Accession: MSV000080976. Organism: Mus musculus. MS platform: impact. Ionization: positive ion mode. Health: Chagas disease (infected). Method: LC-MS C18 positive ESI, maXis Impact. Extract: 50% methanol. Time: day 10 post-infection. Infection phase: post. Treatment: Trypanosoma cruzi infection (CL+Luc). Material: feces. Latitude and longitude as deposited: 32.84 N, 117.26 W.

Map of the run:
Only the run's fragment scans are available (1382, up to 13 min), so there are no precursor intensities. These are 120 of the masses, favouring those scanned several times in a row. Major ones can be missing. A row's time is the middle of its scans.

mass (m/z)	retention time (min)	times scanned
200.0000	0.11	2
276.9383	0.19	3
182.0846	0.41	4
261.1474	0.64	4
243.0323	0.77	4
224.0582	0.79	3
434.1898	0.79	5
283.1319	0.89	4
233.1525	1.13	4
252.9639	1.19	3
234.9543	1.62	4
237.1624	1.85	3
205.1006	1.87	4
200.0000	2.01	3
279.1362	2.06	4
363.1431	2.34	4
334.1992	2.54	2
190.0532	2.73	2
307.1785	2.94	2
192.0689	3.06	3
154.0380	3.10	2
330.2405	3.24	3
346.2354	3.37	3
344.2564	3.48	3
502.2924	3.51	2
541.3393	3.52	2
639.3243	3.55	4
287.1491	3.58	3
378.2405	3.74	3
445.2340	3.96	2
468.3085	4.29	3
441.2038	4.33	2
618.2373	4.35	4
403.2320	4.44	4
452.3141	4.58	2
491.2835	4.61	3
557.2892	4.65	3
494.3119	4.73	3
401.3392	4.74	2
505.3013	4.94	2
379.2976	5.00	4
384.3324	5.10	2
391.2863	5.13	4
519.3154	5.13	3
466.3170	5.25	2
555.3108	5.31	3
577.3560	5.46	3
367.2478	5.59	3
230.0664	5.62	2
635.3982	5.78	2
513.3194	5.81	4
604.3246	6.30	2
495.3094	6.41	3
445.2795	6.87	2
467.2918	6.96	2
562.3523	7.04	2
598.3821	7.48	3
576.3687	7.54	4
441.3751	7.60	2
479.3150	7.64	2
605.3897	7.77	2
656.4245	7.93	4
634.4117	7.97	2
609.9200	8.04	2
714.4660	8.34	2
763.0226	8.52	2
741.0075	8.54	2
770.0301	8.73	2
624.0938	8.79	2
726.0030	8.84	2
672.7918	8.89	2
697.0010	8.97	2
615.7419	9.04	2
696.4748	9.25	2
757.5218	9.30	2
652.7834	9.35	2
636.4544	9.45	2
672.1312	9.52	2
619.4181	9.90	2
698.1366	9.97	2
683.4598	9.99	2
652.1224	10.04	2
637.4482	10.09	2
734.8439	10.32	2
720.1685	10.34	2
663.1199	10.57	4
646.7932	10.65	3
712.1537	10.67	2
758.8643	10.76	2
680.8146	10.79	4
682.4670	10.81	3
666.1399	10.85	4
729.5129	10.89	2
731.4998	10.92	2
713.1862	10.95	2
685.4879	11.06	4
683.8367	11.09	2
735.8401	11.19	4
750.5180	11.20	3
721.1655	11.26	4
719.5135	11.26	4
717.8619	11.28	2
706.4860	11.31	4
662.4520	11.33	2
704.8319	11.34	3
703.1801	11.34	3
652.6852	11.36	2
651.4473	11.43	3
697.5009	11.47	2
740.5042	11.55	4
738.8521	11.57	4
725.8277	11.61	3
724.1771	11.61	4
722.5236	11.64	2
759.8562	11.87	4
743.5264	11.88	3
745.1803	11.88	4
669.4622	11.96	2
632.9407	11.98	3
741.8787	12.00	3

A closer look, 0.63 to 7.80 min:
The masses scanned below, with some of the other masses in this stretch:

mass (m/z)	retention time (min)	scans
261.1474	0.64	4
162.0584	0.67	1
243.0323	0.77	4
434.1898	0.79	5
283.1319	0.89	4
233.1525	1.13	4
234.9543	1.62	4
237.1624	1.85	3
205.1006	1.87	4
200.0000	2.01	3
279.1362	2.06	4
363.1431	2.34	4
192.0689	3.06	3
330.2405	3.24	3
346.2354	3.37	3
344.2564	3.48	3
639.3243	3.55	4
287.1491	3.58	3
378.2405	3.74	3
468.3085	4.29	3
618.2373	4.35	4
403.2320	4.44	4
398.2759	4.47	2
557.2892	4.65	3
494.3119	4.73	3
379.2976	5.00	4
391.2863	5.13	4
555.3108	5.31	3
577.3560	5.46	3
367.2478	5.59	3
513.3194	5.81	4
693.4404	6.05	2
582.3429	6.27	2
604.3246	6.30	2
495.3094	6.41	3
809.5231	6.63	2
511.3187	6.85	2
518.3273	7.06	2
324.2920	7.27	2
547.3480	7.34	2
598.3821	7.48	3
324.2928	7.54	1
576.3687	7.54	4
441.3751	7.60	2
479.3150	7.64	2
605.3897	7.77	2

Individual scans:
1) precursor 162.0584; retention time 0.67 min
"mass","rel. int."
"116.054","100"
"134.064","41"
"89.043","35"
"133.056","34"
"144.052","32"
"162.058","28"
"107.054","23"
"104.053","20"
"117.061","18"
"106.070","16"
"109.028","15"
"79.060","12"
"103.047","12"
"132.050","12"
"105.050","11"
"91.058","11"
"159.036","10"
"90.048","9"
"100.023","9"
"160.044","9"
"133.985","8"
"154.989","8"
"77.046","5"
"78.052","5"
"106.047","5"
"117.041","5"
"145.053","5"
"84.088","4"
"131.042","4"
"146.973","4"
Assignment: Ion formula C6H12NO2S+; adduct and structure open. Estimated probability 0.91.
Assigned peaks: 162.058 precursor; 134.064 C5H12NOS+ loss of CO; 132.050 C5H10NOS+ loss of CH2O; 116.054 C5H10NS+ loss of CH2O2; 107.054 C4H11OS+ loss of C2HNO; 106.070 C4H12NS+ loss of C2O2; 104.053 C4H10NS+ loss of C2H2O2; 100.023 C4H6NS+ loss of C2H6O2; 91.058 C4H11S+ loss of C2HNO2; 89.043 C4H9S+ loss of C2H3NO2

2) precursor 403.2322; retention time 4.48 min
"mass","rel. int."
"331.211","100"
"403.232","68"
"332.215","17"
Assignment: Likely formula C18H36O8 ([M+Na]+, ion C18H36NaO8+). Estimated probability 0.85.

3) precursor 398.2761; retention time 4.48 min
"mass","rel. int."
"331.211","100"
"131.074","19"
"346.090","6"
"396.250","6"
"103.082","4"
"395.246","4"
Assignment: Appears at about the same time as scan 2, and the two masses fit one molecule, C18H36O8, as [M+Na]+ there and [M+NH4]+ here. So this ion is probably C18H40NO8+.
Assigned peaks: 331.211 C17H31O6+

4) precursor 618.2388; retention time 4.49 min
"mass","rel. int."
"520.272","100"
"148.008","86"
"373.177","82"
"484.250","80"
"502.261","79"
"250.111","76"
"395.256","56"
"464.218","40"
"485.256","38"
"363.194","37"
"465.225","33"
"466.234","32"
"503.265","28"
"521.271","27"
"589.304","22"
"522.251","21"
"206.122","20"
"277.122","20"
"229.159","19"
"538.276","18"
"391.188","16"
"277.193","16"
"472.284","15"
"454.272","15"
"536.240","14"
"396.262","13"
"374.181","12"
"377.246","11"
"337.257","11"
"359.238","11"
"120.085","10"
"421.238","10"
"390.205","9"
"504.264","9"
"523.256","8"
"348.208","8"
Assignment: Tentative composition C26H45NNaO10S2+. Estimated probability 0.70. Likely class: Steroids and steroid derivatives.
Possible structures for C26H45NO10S2 [M+Na]+ (probability): 3-Sulfocholyltaurine, CC(CCC(=O)NCCS(=O)(=O)O)C1CCC2C3C(O)CC4CC(OS(=O)(=O)O)CCC4(C)C3CC(O)C12C: 11%; CC(CCC(=O)NCCS(=O)(=O)O)C1CCC2C3C(OS(=O)(=O)O)CC4CC(O)CCC4(C)C3CC(O)C12C: 4%; none of these: 85%
Assigned peaks: 538.276 C24H44NO10S+ loss of C2HNaS; 521.271 C26H42NaO9+ loss of H3NOS2; 520.272 C26H43NNaO6S+ loss of H2O4S; 466.234 C21H40NO6S2+; 348.208 C17H34NO2S2+; 206.122 C9H20NO2S+; 148.008 C4H6NO3S+; 120.085 C5H14NS+

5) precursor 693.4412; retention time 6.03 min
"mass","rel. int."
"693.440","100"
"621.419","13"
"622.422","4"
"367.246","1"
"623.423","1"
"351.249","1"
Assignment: Likely formula C33H66O13 ([M+Na]+, ion C33H66NaO13+). Another ion of the same compound would help confirm this. Estimated probability 0.81.

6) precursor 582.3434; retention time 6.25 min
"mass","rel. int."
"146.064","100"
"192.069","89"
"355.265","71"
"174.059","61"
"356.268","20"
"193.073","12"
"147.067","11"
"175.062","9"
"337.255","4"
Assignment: Ion formula C34H48NO7+; adduct and structure open. A better scan would help confirm this. Some main peaks are unassigned, so the spectrum may be mixed.

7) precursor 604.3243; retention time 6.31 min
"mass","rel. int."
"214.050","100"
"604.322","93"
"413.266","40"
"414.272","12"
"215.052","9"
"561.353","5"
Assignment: Tentative composition C34H47NNaO7+. Estimated probability 0.64.
Possible structures for C34H47NO7 [M+Na]+ (probability): CC(CCC(=O)O)C1CCC2C3C(O)CC4CC(OC(=O)CC5C(=O)Nc6ccccc65)CCC4(C)C3CC(O)C12C (in silico): 23%; none of these: 77%
Assigned peaks: 604.322 precursor; 413.266 C24H38NaO4+

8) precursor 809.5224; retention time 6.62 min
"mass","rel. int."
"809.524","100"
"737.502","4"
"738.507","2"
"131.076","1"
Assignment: Tentative composition C39H78NaO15+. Another ion of the same compound would help confirm this. Estimated probability 0.71.

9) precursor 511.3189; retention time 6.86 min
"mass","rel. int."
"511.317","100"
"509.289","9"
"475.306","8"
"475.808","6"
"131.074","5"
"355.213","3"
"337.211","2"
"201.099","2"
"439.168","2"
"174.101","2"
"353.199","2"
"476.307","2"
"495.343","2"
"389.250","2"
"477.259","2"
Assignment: Ion formula C26H49NaO6P+; adduct and structure open. Another ion of the same compound would help confirm this.

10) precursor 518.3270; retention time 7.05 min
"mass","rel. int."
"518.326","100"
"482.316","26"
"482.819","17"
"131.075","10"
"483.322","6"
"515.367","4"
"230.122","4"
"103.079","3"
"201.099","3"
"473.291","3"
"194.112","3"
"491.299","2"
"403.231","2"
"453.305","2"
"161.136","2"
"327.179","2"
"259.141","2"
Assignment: Tentative composition C26H49NO7P+. A better scan would help confirm this.

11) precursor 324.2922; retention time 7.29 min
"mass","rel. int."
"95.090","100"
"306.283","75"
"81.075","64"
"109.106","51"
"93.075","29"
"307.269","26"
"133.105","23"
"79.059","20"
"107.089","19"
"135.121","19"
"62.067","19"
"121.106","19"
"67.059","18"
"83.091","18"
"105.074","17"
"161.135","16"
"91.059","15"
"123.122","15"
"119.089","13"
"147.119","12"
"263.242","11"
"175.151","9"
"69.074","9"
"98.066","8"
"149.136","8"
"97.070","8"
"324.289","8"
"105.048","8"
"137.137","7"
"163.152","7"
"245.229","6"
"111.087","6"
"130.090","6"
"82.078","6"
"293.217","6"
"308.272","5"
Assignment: Tentative composition C20H38NO2+. A better scan would help confirm this. Some main peaks are unassigned, so the spectrum may be mixed.

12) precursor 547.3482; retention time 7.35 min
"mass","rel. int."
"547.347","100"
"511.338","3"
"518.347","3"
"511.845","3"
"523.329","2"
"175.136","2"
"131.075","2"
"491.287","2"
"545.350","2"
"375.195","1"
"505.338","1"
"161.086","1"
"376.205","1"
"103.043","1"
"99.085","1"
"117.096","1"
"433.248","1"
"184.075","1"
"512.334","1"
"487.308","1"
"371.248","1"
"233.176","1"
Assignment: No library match. No formula scored well. Precursor loses C2H2O to 505.338, C4H8 to 491.287.

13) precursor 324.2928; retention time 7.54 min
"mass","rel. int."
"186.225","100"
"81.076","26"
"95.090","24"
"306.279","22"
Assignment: Tentative composition C20H38NO2+. A better scan would help confirm this. Some main peaks are unassigned, so the spectrum may be mixed.

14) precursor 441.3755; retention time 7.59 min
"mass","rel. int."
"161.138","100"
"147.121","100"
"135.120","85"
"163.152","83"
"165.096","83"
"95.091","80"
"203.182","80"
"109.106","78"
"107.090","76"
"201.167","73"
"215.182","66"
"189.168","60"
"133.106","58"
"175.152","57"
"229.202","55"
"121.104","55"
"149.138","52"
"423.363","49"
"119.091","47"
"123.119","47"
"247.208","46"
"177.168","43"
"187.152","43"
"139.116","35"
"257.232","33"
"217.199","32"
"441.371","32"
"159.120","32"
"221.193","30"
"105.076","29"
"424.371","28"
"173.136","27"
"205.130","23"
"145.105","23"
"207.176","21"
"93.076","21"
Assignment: Tentative composition C30H49O2+. Some main peaks are unassigned, so the spectrum may be mixed.

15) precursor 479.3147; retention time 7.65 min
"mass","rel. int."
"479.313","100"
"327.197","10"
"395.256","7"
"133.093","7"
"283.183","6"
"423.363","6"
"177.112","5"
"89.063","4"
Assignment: Tentative composition C29H44NaO4+. A better scan would help confirm this. Estimated probability 0.70.
Possible structures for C29H44O4 [M+Na]+ (probability): Callystatin A, CCC(C=CC1CC=CC(=O)O1)=CC(C)CC=CC(C)=CC(C)C(=O)C(C)C(O)C(C)CC: 26%; COc1cc(C)c(OC)c(CC=C(C)CCC=C(C)CCCC(C)C(=O)CC2OC2(C)C)c1: 4%; none of these: 70%
Assigned peaks: 479.313 precursor; 395.256 C24H36NaO3+ loss of C5H8O

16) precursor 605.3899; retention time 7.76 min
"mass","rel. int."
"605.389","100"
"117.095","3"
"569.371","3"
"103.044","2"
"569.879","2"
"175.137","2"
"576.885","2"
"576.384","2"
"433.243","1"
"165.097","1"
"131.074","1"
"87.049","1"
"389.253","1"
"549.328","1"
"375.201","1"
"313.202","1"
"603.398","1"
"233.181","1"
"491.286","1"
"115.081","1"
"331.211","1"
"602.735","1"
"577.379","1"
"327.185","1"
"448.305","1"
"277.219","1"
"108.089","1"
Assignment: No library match. No formula scored well. Precursor loses 2 H2O to 569.371, C4H8 to 549.328.

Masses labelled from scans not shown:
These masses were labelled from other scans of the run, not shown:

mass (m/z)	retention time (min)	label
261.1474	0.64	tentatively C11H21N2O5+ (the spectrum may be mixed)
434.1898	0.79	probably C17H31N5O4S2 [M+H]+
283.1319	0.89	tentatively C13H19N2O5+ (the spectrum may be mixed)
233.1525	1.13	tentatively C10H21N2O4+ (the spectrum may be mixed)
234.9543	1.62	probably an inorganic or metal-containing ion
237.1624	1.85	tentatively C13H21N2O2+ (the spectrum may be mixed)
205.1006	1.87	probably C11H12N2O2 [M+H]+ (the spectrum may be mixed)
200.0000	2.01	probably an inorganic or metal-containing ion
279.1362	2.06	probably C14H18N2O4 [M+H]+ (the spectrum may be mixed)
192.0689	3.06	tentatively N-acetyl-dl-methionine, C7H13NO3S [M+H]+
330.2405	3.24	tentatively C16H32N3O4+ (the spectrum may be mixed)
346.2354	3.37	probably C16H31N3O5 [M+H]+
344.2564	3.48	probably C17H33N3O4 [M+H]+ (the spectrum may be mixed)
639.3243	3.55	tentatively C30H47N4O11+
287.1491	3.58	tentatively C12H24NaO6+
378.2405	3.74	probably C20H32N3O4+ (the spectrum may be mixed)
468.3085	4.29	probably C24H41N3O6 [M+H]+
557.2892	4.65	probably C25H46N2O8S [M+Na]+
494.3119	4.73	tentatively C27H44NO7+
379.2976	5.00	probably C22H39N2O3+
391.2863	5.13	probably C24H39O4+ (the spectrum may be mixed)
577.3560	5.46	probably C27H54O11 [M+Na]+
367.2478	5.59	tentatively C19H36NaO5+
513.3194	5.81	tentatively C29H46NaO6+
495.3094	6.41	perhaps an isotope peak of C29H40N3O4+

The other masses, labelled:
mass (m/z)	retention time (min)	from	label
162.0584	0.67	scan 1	C6H12NO2S+
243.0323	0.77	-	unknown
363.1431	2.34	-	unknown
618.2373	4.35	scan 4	tentatively C26H45NNaO10S2+
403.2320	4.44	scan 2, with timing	probably [M+Na]+ of the molecule that gives 398.2759 (C18H36O8)
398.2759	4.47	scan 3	probably C18H36O8 [M+NH4]+
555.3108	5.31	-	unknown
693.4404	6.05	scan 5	probably C33H66O13 [M+Na]+
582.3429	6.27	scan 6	probably C34H48NO7+ (the spectrum may be mixed)
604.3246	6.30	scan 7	tentatively C34H47NNaO7+
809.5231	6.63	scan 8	tentatively C39H78NaO15+
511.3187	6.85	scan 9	probably C26H49NaO6P+
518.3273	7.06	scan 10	tentatively C26H49NO7P+, in a PEG-type series, so probably a contaminant
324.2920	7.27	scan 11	tentatively C20H38NO2+ (the spectrum may be mixed)
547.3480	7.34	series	likely an ethoxylated polymer, one of a series 44.026 Da apart in neutral mass
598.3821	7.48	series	likely an ethoxylated polymer, one of a series 44.026 Da apart in neutral mass
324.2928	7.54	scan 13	tentatively C20H38NO2+ (the spectrum may be mixed)
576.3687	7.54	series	likely an ethoxylated polymer, one of a series 44.026 Da apart in neutral mass
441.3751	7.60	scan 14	tentatively C30H49O2+ (the spectrum may be mixed)
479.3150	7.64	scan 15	tentatively C29H44NaO4+
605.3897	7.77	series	likely an ethoxylated polymer, one of a series 44.026 Da apart in neutral mass

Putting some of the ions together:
- At 4.47 min, 2 masses probably come from one molecule, C18H36O8: 398.2759 [M+NH4]+ and 403.2320 [M+Na]+.